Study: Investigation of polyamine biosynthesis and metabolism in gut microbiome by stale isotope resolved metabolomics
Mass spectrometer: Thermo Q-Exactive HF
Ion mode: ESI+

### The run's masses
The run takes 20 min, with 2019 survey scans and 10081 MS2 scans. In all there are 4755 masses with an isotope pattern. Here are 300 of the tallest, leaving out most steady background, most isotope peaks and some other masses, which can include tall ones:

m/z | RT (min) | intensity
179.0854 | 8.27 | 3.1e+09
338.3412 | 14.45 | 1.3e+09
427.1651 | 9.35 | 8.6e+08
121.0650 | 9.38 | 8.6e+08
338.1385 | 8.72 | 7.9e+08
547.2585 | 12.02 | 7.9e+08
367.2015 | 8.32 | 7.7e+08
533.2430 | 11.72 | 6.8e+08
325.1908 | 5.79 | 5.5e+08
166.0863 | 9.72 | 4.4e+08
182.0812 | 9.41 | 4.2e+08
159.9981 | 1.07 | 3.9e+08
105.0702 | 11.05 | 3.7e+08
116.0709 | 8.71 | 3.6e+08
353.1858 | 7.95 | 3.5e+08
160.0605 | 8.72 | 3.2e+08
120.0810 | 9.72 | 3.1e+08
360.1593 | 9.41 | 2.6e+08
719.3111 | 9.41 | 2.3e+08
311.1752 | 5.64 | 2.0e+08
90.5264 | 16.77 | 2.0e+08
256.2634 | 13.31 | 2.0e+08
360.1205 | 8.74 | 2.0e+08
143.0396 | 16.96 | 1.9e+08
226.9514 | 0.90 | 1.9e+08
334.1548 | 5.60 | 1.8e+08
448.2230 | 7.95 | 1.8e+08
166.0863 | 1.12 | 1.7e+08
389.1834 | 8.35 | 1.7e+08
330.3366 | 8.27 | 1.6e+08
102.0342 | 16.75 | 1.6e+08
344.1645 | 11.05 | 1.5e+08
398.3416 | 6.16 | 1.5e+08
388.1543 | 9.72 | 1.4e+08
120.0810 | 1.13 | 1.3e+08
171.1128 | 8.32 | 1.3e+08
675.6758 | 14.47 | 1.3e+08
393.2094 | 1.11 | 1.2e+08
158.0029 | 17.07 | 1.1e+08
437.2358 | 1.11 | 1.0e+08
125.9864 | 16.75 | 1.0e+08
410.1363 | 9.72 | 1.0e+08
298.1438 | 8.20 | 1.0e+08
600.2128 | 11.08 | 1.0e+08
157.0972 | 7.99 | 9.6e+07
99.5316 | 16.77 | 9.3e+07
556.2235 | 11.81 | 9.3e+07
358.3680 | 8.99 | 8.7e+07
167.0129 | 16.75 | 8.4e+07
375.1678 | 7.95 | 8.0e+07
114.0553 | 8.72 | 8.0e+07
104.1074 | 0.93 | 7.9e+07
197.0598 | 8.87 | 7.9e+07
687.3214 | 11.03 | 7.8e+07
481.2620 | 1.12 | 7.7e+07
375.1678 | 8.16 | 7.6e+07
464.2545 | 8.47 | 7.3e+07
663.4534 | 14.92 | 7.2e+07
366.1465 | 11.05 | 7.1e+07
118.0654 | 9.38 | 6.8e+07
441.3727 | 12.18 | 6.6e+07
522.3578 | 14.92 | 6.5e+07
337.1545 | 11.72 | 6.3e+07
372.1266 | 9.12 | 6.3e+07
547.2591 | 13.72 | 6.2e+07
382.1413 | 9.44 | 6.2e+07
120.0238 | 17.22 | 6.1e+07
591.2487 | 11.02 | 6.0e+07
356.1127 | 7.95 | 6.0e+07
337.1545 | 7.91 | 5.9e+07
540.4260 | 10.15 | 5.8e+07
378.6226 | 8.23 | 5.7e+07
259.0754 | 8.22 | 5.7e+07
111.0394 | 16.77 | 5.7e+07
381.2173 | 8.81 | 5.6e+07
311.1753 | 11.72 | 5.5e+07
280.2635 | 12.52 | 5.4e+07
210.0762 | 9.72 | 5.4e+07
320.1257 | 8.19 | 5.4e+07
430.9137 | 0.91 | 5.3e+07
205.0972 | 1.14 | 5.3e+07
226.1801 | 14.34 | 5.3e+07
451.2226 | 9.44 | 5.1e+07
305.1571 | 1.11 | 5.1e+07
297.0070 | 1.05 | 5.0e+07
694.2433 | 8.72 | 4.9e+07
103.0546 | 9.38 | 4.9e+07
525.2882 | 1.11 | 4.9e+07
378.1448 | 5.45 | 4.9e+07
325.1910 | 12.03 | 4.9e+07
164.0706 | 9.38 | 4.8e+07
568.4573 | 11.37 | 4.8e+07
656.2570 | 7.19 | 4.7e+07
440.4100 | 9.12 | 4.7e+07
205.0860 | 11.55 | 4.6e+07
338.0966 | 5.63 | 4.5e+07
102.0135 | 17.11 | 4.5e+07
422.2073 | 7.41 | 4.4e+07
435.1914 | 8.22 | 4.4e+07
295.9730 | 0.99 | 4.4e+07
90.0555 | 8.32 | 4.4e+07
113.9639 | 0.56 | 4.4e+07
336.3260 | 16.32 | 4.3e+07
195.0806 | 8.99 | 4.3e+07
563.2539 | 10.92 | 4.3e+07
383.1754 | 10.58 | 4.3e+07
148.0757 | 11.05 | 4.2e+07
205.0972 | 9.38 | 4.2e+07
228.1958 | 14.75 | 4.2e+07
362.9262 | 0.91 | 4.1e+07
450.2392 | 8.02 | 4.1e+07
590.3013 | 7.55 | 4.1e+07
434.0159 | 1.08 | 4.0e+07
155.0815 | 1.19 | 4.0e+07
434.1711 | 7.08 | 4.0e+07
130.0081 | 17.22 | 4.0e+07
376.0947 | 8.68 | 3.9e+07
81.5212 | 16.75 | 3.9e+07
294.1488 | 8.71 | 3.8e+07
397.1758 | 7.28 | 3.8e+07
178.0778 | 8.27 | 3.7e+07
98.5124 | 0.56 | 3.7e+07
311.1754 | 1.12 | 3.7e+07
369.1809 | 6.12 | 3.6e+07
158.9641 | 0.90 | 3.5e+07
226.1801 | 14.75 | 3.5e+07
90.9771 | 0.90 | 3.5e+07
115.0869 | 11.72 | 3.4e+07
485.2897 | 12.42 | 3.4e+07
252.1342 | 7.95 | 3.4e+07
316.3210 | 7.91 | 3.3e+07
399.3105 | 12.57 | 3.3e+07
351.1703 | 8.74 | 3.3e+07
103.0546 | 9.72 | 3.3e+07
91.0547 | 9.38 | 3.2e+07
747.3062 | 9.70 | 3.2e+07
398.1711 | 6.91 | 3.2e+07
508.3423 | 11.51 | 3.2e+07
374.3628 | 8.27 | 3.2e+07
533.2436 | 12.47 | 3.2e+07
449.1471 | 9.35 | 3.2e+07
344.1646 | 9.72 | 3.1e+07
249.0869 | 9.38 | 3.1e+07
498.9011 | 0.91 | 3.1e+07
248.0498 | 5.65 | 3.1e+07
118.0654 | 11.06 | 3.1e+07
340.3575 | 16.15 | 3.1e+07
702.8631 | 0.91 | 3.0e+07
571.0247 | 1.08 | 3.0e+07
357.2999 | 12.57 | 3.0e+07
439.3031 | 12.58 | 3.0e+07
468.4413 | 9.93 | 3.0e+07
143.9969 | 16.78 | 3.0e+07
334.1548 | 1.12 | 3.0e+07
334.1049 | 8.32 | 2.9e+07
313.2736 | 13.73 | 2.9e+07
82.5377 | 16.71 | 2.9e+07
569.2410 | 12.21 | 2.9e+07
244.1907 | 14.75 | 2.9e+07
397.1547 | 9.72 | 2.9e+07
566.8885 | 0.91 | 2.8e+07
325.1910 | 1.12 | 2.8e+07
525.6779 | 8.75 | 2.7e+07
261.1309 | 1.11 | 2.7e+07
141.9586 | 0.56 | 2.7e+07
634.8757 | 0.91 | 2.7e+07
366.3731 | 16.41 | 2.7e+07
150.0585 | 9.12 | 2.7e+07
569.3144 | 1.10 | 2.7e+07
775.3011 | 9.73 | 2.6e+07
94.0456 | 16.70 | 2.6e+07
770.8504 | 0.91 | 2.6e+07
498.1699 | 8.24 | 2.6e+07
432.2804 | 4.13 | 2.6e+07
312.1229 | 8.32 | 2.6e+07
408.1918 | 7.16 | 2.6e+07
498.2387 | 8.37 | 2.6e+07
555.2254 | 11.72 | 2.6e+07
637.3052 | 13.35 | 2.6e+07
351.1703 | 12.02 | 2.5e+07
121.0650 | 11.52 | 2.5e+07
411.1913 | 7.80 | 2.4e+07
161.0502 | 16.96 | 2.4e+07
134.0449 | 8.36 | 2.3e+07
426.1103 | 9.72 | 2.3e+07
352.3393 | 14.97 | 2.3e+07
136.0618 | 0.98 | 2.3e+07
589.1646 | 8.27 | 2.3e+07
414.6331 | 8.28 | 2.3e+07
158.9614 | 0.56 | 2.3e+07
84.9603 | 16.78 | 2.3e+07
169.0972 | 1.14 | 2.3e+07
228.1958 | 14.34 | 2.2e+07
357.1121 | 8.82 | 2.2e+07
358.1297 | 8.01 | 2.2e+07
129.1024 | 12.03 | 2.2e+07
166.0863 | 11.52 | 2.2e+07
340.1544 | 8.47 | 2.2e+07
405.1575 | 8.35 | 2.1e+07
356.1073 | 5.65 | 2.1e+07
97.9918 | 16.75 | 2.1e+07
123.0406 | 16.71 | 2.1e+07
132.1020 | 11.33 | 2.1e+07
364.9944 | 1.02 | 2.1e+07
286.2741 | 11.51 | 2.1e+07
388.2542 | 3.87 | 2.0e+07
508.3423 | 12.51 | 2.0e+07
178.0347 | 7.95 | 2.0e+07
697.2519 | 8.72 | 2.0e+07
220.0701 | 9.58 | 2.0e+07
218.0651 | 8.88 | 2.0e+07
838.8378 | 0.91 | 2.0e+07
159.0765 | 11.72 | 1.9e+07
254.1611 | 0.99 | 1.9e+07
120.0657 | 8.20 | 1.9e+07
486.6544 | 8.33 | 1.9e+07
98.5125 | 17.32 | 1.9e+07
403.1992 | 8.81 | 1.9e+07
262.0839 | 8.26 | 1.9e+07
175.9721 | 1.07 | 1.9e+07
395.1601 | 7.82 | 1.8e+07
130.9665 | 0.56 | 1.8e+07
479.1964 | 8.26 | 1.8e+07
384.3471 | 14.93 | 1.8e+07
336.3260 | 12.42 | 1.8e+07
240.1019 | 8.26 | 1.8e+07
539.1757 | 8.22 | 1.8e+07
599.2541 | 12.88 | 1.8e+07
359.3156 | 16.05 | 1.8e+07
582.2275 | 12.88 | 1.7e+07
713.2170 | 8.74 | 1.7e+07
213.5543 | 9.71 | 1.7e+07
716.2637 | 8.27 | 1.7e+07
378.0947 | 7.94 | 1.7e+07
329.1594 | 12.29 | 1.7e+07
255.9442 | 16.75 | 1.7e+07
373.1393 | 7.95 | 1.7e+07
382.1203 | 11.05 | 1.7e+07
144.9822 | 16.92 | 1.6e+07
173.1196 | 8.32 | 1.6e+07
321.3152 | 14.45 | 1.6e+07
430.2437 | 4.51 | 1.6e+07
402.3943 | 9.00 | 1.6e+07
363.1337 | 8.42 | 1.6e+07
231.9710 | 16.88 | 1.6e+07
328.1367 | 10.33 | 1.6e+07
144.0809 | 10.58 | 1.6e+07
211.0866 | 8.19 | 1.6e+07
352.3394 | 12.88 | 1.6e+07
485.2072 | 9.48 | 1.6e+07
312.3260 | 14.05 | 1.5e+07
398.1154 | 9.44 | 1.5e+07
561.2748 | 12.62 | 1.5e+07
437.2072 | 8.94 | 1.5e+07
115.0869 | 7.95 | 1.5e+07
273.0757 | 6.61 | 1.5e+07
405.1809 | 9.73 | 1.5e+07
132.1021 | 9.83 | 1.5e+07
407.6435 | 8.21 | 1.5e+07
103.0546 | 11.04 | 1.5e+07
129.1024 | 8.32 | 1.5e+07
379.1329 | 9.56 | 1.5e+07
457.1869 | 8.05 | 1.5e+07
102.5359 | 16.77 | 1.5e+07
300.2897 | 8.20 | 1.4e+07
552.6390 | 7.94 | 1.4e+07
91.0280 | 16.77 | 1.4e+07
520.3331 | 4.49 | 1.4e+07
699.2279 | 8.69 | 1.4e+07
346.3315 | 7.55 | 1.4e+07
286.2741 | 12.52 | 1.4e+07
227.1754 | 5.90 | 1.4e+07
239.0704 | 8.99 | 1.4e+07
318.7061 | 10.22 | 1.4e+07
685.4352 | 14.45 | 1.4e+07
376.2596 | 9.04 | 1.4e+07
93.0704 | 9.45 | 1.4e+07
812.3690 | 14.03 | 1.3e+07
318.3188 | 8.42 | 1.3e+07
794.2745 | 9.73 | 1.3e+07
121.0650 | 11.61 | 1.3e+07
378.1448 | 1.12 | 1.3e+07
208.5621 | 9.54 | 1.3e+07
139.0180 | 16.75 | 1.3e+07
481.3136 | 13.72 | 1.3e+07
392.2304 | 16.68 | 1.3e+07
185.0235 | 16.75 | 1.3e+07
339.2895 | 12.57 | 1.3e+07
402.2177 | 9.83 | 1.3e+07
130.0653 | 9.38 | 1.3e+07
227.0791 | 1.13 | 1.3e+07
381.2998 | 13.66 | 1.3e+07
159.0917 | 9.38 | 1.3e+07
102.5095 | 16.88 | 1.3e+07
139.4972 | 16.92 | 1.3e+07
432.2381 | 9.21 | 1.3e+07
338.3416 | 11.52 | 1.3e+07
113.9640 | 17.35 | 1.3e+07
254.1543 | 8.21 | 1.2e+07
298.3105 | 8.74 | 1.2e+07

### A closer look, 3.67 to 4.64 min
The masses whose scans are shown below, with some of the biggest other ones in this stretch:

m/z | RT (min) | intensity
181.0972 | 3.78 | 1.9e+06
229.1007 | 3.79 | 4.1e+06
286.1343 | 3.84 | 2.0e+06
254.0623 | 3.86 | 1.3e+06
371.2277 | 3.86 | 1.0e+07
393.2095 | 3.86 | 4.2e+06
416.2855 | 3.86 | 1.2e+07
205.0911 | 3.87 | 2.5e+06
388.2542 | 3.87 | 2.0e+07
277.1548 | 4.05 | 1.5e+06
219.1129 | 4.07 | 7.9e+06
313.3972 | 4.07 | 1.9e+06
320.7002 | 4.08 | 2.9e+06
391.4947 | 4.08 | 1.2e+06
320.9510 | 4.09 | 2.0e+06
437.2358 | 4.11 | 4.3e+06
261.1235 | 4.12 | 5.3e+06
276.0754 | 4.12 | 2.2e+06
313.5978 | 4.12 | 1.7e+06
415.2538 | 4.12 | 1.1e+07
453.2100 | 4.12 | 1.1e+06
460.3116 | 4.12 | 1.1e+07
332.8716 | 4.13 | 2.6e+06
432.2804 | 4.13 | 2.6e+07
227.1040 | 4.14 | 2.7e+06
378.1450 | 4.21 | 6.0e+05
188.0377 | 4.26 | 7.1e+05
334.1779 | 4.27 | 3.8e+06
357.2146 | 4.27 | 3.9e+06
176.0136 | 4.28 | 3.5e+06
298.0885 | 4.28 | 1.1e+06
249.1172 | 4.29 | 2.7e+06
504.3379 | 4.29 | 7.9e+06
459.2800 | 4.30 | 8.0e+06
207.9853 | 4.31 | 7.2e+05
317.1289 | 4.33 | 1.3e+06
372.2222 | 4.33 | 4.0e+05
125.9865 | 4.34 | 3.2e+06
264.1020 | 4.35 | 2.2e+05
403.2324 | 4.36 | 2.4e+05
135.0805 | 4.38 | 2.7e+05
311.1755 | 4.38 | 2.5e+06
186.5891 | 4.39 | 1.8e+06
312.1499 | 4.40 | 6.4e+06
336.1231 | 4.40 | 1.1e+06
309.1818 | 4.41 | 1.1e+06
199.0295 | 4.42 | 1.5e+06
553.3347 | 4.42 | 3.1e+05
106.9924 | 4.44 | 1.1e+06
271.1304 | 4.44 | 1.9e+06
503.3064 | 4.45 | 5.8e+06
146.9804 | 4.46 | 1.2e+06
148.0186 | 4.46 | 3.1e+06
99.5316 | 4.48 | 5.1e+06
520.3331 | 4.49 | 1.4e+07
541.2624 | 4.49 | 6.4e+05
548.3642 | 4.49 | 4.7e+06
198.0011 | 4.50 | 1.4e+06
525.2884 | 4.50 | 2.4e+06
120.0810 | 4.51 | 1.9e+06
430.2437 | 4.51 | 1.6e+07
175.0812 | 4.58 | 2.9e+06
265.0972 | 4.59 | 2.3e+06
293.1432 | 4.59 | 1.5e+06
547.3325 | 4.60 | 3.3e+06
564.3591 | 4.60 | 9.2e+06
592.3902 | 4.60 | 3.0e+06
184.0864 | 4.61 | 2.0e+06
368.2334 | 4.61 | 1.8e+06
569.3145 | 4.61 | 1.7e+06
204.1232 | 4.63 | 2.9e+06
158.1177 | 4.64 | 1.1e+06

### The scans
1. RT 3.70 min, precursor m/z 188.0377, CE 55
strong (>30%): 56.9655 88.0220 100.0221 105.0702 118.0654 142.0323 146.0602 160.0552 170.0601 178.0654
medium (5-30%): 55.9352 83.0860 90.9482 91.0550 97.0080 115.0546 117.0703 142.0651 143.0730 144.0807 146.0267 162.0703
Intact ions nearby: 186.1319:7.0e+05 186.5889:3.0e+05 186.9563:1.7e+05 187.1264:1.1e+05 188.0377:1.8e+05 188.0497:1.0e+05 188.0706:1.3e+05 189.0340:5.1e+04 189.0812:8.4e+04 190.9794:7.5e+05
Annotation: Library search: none. No confident formula. Mass differences fit CH2O2 to 142.0323. Small ions: 115.0546 C9H7+, 91.0550 C7H7+. Possible markers: 91.0550 (benzyl or tropylium). The spectrum may be mixed.

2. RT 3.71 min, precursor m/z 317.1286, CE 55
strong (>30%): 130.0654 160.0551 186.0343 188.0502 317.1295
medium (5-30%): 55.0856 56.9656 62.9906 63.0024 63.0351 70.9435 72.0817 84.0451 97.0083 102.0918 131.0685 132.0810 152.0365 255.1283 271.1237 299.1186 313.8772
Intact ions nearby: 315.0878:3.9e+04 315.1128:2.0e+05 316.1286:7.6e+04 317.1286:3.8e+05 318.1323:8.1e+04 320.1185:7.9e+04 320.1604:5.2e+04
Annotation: The ion is C20H17N2O2+. Another ion of the same compound would help confirm this. Estimated probability 0.96.
Peak formulas, by exact mass: 84.0451 C4H6NO+; 130.0654 C9H8N+ (loss of C11H9NO2); 132.0810 C9H10N+ (loss of C11H7NO2); 271.1237 C19H15N2+ (loss of CH2O2); 299.1186 C20H15N2O+ (loss of H2O); 317.1295 precursor

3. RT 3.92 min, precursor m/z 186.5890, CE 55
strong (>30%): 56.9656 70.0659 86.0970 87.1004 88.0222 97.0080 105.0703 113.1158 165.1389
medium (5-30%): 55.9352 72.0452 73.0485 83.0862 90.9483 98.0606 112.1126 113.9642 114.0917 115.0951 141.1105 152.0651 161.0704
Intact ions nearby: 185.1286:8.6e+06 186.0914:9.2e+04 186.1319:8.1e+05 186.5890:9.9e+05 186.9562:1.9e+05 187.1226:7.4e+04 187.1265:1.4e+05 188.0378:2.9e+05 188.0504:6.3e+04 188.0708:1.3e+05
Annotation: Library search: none. No confident formula. The spectrum may be mixed.

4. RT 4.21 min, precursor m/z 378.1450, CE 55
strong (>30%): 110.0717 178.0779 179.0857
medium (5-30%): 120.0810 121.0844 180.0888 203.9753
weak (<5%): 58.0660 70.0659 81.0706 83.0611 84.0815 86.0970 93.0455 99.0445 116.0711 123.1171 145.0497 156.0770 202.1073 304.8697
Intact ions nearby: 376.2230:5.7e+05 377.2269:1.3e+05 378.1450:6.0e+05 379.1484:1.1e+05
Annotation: Likely formula C21H19N3O4 ([M+H]+, ion C21H20N3O4+). Estimated probability 0.93.
Candidates for C21H19N3O4 [M+H]+, with the chance of each: O=C(NC(Cc1cnc[nH]1)C(=O)O)OCC1c2ccccc2-c2ccccc21, p=0.54; NC(Cc1cnc[nH]1)(C(=O)O)C(=O)OCC1c2ccccc2-c2ccccc21, p=0.04; O=C(NC(Cc1ccn[nH]1)C(=O)O)OCC1c2ccccc2-c2ccccc21, p=0.04; O=C(NC(Cn1cccn1)C(=O)O)OCC1c2ccccc2-c2ccccc21, p=0.03; something else, p=0.35
Peak formulas, by exact mass: 81.0706 C6H9+; 84.0815 C5H10N+; 110.0717 C5H8N3+; 120.0810 C8H10N+; 145.0497 C6H9O4+; 156.0770 C6H10N3O2+; 178.0779 C14H10+•; 179.0857 C14H11+ (loss of C7H9N3O4)

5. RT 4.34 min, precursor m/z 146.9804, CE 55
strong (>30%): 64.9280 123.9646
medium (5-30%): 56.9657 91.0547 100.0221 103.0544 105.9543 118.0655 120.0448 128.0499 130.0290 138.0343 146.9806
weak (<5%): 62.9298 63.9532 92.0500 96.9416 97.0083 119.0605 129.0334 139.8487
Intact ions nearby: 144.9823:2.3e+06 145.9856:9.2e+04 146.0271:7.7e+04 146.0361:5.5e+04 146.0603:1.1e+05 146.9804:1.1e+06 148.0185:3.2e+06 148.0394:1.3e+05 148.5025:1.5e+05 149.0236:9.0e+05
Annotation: Likely inorganic or metal-containing ion. Estimated probability 0.80.

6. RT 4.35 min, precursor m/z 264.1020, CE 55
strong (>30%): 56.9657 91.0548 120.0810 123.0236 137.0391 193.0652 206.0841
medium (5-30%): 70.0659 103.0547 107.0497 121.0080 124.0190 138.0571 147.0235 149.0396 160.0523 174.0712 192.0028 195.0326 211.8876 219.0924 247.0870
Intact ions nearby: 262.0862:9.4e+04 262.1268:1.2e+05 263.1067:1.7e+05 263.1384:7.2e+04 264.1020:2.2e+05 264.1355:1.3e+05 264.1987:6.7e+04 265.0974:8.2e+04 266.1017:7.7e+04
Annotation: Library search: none. No confident formula. Small ions: 107.0497 C7H7O+, 103.0547 C8H7+, 91.0548 C7H7+, 70.0659 C4H8N+. Possible markers: 91.0548 (benzyl or tropylium), 70.0659 (proline immonium).

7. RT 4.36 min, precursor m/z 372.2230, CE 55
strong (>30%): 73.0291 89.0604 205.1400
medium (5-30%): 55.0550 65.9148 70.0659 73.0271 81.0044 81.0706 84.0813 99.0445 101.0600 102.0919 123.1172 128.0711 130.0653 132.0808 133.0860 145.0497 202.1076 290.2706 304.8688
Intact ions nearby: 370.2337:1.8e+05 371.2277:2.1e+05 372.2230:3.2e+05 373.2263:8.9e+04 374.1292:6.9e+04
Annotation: Best ion formula, uncertain: C15H34NO9+. Estimated probability 0.65.
Peak formulas, by exact mass: 55.0550 C4H7+; 73.0291 C3H5O2+; 81.0706 C6H9+; 89.0604 C4H9O2+; 99.0445 C5H7O2+; 101.0600 C5H9O2+; 123.1172 C9H15+; 145.0497 C6H9O4+; 202.1076 C9H16NO4+

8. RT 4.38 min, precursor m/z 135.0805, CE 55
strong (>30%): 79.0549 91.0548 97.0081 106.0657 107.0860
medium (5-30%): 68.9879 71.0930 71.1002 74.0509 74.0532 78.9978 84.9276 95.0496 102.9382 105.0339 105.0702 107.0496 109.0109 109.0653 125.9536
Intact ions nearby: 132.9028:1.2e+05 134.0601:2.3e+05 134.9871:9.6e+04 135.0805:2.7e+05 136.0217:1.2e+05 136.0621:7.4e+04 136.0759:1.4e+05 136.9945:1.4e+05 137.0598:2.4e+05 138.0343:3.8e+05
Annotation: Best ion formula, uncertain: C9H11O+. This spectrum alone may not be enough to confirm it. Estimated probability 0.84.
Candidates for C9H10O [M+H]+, with the chance of each: 2,4-Dimethylbenzaldehyde, Cc1ccc(C=O)c(C)c1, p=0.22; 3,4-Dimethylbenzaldehyde, Cc1ccc(C=O)cc1C, p=0.07; something else, p=0.71
Peak formulas, by exact mass: 79.0549 C6H7+ (loss of C3H4O); 91.0548 C7H7+ (loss of C2H4O); 95.0496 C6H7O+ (loss of C3H4); 105.0339 C7H5O+ (loss of C2H6); 105.0702 C8H9+ (loss of CH2O); 107.0496 C7H7O+ (loss of C2H4); 107.0860 C8H11+ (loss of CO); 109.0653 C7H9O+ (loss of C2H2)

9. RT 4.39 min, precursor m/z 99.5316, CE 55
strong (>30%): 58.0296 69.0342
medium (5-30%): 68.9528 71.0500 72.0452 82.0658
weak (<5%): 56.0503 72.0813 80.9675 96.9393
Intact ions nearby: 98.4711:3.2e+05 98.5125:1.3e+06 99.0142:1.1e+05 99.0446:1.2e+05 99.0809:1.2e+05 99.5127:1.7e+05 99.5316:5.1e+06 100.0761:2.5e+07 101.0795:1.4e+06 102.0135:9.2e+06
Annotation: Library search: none. No confident formula. The spectrum may be mixed.

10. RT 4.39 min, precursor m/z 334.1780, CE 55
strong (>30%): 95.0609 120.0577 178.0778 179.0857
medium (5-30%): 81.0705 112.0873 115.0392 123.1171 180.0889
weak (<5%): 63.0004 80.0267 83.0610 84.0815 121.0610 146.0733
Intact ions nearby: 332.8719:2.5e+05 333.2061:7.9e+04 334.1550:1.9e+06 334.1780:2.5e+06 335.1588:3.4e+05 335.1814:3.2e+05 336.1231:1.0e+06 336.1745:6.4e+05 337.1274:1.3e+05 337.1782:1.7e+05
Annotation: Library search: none. No confident formula. Small ions: 123.1171 C9H15+, 115.0392 C5H7O3+, 112.0873 C5H10N3+, 95.0609 C5H7N2+, 81.0705 C6H9+.

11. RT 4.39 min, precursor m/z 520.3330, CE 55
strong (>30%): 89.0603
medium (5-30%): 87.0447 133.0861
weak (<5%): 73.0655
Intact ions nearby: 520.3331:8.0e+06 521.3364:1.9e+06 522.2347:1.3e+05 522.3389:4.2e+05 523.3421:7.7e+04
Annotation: undecaethylene glycol, OCCOCCOCCOCCOCCOCCOCCOCCOCCOCCOCCO; C22H46O12, [M+NH4]+. No standard was run. Estimated probability 0.92. Likely class: Organooxygen compounds.
Candidates for C22H46O12 [M+NH4]+, with the chance of each: undecaethylene glycol, OCCOCCOCCOCCOCCOCCOCCOCCOCCOCCOCCO, p=0.92; something else, p=0.08
Peak formulas, by exact mass: 87.0447 C4H7O2+; 89.0603 C4H9O2+ from *CCOCCO; 133.0861 C6H13O3+ from *CCOCCOCCO

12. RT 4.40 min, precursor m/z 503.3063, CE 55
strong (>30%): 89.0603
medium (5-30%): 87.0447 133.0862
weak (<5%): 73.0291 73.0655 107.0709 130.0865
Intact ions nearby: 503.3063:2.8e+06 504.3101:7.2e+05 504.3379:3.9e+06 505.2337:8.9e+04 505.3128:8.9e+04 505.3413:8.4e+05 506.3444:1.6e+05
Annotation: Appears at about the same time as scan 11, and together they fit one molecule, C22H46O12, as [M+NH4]+ there and [M+H]+ here. [M+H]+ of C22H46O12, probably undecaethylene glycol, OCCOCCOCCOCCOCCOCCOCCOCCOCCOCCOCCO. Estimated probability 0.84.
Candidates for C22H46O12 [M+H]+, with the chance of each: undecaethylene glycol, OCCOCCOCCOCCOCCOCCOCCOCCOCCOCCOCCO, p=0.84; something else, p=0.16
Peak formulas, by exact mass: 87.0447 C4H7O2+; 89.0603 C4H9O2+ from *CCOCCO; 133.0862 C6H13O3+ from *CCOCCOCCO

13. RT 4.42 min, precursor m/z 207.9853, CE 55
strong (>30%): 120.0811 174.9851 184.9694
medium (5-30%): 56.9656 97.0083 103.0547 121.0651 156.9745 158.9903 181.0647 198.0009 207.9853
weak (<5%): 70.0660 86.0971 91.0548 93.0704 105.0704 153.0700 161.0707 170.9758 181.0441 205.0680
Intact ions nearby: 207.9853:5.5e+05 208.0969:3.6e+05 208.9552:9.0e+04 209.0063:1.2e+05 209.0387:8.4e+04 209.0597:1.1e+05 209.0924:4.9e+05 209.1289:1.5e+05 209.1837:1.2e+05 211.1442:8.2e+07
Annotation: Likely inorganic or metal-containing ion. This scan alone may not settle the call. Estimated probability 0.78.

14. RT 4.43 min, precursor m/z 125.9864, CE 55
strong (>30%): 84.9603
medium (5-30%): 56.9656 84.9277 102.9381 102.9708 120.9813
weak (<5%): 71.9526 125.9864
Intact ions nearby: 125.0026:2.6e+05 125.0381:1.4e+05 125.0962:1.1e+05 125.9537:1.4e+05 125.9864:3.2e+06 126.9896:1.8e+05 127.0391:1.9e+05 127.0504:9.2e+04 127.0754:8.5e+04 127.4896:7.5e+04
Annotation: Likely calcium adduct ion: CaC3H4NO2+. Estimated probability 0.65.

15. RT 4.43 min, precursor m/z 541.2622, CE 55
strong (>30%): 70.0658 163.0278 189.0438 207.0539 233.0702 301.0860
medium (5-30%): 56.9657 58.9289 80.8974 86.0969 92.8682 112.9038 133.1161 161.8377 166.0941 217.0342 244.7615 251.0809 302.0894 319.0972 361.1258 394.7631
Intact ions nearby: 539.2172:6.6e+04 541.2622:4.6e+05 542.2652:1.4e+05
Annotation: Elutes with scan 11, and together they fit one molecule, C22H46O12, as [M+NH4]+ there and [M+K]+ here. Going by this scan only: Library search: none. No confident formula. Small ions: 86.0969 C5H12N+, 70.0658 C4H8N+. Possible markers: 86.0969 (leucine or isoleucine immonium), 70.0658 (proline immonium).

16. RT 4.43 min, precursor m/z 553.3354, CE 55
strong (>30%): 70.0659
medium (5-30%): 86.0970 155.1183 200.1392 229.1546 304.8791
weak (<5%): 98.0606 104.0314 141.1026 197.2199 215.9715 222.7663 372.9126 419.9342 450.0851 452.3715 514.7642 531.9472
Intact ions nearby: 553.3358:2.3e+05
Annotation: Likely formula C26H44N6O7 ([M+H]+, ion C26H45N6O7+). Estimated probability 0.95. Likely class: Polypeptides.
Peak formulas, by exact mass: 70.0659 C4H8N+; 86.0970 C5H12N+; 155.1183 C8H15N2O+; 229.1546 C11H21N2O3+

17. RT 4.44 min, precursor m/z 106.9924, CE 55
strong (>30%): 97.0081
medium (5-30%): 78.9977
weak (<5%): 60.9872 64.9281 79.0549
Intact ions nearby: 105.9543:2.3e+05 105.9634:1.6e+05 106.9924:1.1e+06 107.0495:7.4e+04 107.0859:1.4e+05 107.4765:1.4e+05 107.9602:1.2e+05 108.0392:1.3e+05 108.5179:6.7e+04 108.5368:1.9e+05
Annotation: Likely aluminium adduct ion: AlCH4O4+. Estimated probability 0.80.

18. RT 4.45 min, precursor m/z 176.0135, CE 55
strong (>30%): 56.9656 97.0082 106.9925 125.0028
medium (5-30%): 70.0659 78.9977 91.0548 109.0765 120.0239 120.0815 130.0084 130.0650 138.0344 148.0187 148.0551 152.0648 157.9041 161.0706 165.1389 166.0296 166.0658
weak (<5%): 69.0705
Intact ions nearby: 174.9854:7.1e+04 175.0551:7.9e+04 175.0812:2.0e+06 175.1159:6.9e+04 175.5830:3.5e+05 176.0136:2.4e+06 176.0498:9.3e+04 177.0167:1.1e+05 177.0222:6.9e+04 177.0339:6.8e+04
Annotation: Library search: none. No confident formula. Mass differences fit CO to 148.0187, CH2O2 to 130.0084.

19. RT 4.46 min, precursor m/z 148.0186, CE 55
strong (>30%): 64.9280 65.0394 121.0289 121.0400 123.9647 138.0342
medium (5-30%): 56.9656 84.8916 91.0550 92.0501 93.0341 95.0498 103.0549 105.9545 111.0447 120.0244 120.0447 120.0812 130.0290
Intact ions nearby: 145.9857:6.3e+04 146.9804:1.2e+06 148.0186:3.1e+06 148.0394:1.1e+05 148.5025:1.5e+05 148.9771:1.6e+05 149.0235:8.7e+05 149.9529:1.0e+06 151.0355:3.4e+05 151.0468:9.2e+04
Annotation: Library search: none. No confident formula. Mass differences fit CO to 120.0244.

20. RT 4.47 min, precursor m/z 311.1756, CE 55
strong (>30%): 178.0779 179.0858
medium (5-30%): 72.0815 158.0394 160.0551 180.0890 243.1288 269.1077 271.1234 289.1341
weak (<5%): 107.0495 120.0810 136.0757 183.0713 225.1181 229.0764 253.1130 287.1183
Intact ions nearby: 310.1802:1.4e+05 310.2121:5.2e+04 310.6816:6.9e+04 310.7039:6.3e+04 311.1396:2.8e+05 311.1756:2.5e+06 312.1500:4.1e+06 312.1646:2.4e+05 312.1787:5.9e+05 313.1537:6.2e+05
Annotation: Tentatively NCCCCNC(=O)OCC1c2ccccc2-c2ccccc21 (C19H22N2O2, [M+H]+). Estimated probability 0.65. Likely class: Fluorenes.
Candidates for C19H22N2O2 [M+H]+, with the chance of each: NCCCCNC(=O)OCC1c2ccccc2-c2ccccc21, p=0.65; something else, p=0.35
Peak formulas, by exact mass: 72.0815 C4H10N+; 178.0779 C14H10+•; 179.0858 C14H11+ (loss of C5H12N2O2)

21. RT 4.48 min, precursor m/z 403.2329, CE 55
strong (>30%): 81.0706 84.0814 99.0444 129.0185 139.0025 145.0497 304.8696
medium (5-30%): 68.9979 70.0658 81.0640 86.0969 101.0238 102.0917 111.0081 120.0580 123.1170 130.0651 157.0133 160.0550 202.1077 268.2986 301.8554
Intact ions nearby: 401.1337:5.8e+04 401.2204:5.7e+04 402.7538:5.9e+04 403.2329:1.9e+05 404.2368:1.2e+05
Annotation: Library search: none. No confident formula. Small ions: 130.0651 C9H8N+, 129.0185 C5H5O4+, 123.1170 C9H15+, 111.0081 C5H3O3+, 102.0917 C5H12NO+, 101.0238 C4H5O3+, 99.0444 C5H7O2+, 86.0969 C5H12N+, 84.0814 C5H10N+, 81.0706 C6H9+, 70.0658 C4H8N+. Possible markers: 84.0814 (lysine or pipecolate immonium), 70.0658 (proline immonium).

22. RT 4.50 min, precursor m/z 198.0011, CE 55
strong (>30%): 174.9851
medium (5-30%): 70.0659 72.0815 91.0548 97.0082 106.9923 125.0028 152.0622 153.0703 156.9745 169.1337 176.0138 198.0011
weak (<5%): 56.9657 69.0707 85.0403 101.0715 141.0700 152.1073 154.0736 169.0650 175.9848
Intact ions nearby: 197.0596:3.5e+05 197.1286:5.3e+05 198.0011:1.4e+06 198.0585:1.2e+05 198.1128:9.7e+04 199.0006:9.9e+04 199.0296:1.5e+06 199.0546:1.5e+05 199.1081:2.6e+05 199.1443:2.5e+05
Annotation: Likely calcium adduct ion: CaC5H8N3OS+. Estimated probability 0.57.

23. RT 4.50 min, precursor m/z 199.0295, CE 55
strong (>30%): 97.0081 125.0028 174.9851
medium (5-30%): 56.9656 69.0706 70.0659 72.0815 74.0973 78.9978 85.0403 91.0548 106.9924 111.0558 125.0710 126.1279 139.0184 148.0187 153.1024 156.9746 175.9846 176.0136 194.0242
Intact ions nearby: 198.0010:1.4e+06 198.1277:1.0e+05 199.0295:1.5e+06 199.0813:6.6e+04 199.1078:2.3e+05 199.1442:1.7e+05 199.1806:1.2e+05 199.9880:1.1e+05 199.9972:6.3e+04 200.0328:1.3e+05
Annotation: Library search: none. No confident formula. Small ions: 111.0558 C5H7N2O+, 85.0403 C3H5N2O+.

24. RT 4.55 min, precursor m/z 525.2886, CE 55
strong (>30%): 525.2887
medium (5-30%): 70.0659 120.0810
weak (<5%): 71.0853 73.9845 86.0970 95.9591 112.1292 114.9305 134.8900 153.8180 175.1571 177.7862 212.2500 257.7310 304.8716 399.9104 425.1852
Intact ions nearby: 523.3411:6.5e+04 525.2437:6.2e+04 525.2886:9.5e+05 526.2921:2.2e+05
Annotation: Elutes with scan 11, and the two masses fit one molecule, C22H46O12, as [M+NH4]+ there and [M+Na]+ here. Without that clue: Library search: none. No confident formula. Small ions: 120.0810 C8H10N+, 86.0970 C5H12N+, 71.0853 C5H11+. Possible markers: 120.0810 (phenylalanine immonium), 86.0970 (leucine or isoleucine immonium).

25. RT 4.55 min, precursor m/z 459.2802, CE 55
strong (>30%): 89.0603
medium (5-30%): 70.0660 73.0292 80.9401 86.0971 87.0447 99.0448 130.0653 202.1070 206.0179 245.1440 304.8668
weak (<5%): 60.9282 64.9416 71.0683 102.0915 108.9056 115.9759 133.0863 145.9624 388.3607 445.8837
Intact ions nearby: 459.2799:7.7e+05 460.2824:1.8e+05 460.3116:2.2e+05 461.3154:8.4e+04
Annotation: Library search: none. No confident formula. Small ions: 130.0653 C9H8N+, 99.0448 C5H7O2+, 89.0603 C4H9O2+, 87.0447 C4H7O2+, 86.0971 C5H12N+. Possible markers: 89.0603 (polyethylene glycol unit).

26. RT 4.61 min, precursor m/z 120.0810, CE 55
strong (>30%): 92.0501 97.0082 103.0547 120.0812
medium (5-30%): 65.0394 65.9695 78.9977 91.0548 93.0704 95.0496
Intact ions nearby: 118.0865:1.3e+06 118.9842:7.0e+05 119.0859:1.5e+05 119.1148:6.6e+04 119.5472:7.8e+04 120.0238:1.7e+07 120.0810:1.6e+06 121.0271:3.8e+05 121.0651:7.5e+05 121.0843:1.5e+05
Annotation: The ion is C8H10N+. Estimated probability 1.00.
Peak formulas, by exact mass: 65.0394 C5H5+ (loss of C3H5N); 91.0548 C7H7+ (loss of CH3N); 92.0501 C6H6N+ (loss of C2H4); 93.0704 C7H9+ (loss of HCN); 103.0547 C8H7+ (loss of NH3); 120.0812 precursor

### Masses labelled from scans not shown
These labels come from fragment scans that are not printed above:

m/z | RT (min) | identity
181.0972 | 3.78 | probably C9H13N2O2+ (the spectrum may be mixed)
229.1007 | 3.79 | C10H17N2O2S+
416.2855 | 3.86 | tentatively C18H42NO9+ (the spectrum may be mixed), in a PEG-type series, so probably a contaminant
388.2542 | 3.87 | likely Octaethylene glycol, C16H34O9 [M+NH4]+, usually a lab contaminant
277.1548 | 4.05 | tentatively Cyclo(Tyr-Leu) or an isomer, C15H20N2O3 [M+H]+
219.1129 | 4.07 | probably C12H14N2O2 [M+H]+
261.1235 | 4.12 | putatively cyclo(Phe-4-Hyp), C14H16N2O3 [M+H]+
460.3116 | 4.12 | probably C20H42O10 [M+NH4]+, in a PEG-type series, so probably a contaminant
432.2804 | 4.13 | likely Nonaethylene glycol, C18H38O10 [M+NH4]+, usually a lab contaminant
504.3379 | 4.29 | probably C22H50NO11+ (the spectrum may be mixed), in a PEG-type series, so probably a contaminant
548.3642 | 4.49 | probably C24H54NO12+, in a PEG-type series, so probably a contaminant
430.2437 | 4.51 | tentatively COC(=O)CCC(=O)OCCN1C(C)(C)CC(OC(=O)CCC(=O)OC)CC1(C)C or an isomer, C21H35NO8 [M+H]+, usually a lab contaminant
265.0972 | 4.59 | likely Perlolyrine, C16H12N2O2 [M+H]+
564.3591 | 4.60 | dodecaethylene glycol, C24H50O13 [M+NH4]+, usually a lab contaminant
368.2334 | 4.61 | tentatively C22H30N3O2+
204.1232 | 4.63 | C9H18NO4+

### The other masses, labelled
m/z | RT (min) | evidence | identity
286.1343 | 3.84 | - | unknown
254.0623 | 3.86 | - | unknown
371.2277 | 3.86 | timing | probably [M+H]+ of the molecule that gives 388.2542 (likely Octaethylene glycol), usually a lab contaminant
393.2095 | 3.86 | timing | probably [M+Na]+ of the molecule that gives 388.2542 (likely Octaethylene glycol), usually a lab contaminant
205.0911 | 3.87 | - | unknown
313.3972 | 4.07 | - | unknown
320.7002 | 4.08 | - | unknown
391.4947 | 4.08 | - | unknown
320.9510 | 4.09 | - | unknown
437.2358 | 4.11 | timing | probably [M+Na]+ of the molecule that gives 432.2804 (likely Nonaethylene glycol), usually a lab contaminant
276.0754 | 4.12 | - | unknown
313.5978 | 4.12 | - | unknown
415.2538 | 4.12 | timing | probably [M+H]+ of the molecule that gives 432.2804 (likely Nonaethylene glycol), usually a lab contaminant
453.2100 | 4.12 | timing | probably [M+K]+ of the molecule that gives 432.2804 (likely Nonaethylene glycol), usually a lab contaminant
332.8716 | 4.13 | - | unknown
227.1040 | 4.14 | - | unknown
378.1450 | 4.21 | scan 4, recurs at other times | probably C21H19N3O4 [M+H]+ (perhaps background, or a peak's tail)
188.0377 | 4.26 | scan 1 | unknown
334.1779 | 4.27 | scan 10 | unknown
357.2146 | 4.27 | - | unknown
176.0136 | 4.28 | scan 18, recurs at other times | unknown (perhaps background, or a peak's tail)
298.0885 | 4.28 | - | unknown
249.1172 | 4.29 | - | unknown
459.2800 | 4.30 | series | likely a PEG-type polymer or detergent, one of a series with steps of C2H4O
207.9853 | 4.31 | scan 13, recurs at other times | probably an inorganic or metal-containing ion (perhaps background, or a peak's tail)
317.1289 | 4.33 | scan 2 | probably C20H17N2O2+
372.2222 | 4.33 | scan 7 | tentatively C15H34NO9+
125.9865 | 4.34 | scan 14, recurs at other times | probably a calcium adduct ion (perhaps background, or a peak's tail)
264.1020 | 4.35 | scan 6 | unknown
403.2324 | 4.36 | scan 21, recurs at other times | unknown (perhaps background, or a peak's tail)
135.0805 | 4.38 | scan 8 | tentatively C9H11O+
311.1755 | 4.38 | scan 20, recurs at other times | tentatively NCCCCNC(=O)OCC1c2ccccc2-c2ccccc21, C19H22N2O2 [M+H]+ (perhaps background, or a peak's tail)
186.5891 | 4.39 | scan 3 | unknown
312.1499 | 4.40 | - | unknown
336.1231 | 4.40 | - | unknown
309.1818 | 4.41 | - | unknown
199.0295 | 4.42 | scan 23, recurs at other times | unknown (perhaps background, or a peak's tail)
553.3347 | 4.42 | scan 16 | probably C26H44N6O7 [M+H]+
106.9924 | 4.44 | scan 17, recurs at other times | probably an aluminium adduct ion (perhaps background, or a peak's tail)
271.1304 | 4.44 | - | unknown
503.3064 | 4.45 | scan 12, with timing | probably [M+H]+ of the molecule that gives 520.3331 (undecaethylene glycol), usually a lab contaminant
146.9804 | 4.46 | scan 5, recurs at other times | probably an inorganic or metal-containing ion (perhaps background, or a peak's tail)
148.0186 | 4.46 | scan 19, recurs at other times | unknown (perhaps background, or a peak's tail)
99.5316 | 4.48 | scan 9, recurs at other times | unknown (perhaps background, or a peak's tail)
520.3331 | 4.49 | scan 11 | undecaethylene glycol, C22H46O12 [M+NH4]+, usually a lab contaminant
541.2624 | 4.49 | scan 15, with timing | probably [M+K]+ of the molecule that gives 520.3331 (undecaethylene glycol), usually a lab contaminant
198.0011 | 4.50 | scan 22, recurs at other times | probably a calcium adduct ion (perhaps background, or a peak's tail)
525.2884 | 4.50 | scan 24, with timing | probably [M+Na]+ of the molecule that gives 520.3331 (undecaethylene glycol), usually a lab contaminant
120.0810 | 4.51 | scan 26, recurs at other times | C8H10N+ (perhaps background, or a peak's tail)
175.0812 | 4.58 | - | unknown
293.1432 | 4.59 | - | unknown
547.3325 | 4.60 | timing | probably [M+H]+ of the molecule that gives 564.3591 (dodecaethylene glycol), usually a lab contaminant
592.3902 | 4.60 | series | likely a PEG-type polymer or detergent, one of a series with steps of C2H4O
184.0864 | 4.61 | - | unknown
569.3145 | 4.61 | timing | probably [M+Na]+ of the molecule that gives 564.3591 (dodecaethylene glycol), usually a lab contaminant
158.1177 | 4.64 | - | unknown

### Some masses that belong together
- At 3.87 min, 3 masses probably come from one molecule, likely Octaethylene glycol (C16H34O9), usually a lab contaminant: 388.2542 [M+NH4]+, 371.2277 [M+H]+ and 393.2095 [M+Na]+.
- At 4.13 min, 4 masses probably come from one molecule, likely Nonaethylene glycol (C18H38O10), usually a lab contaminant: 432.2804 [M+NH4]+, 415.2538 [M+H]+, 437.2358 [M+Na]+ and 453.2100 [M+K]+.
- At 4.49 min, 4 masses probably come from one molecule, undecaethylene glycol (C22H46O12), usually a lab contaminant: 520.3331 [M+NH4]+, 503.3064 [M+H]+, 525.2884 [M+Na]+ and 541.2624 [M+K]+.
- At 4.60 min, 3 masses probably come from one molecule, dodecaethylene glycol (C24H50O13), usually a lab contaminant: 564.3591 [M+NH4]+, 547.3325 [M+H]+ and 569.3145 [M+Na]+.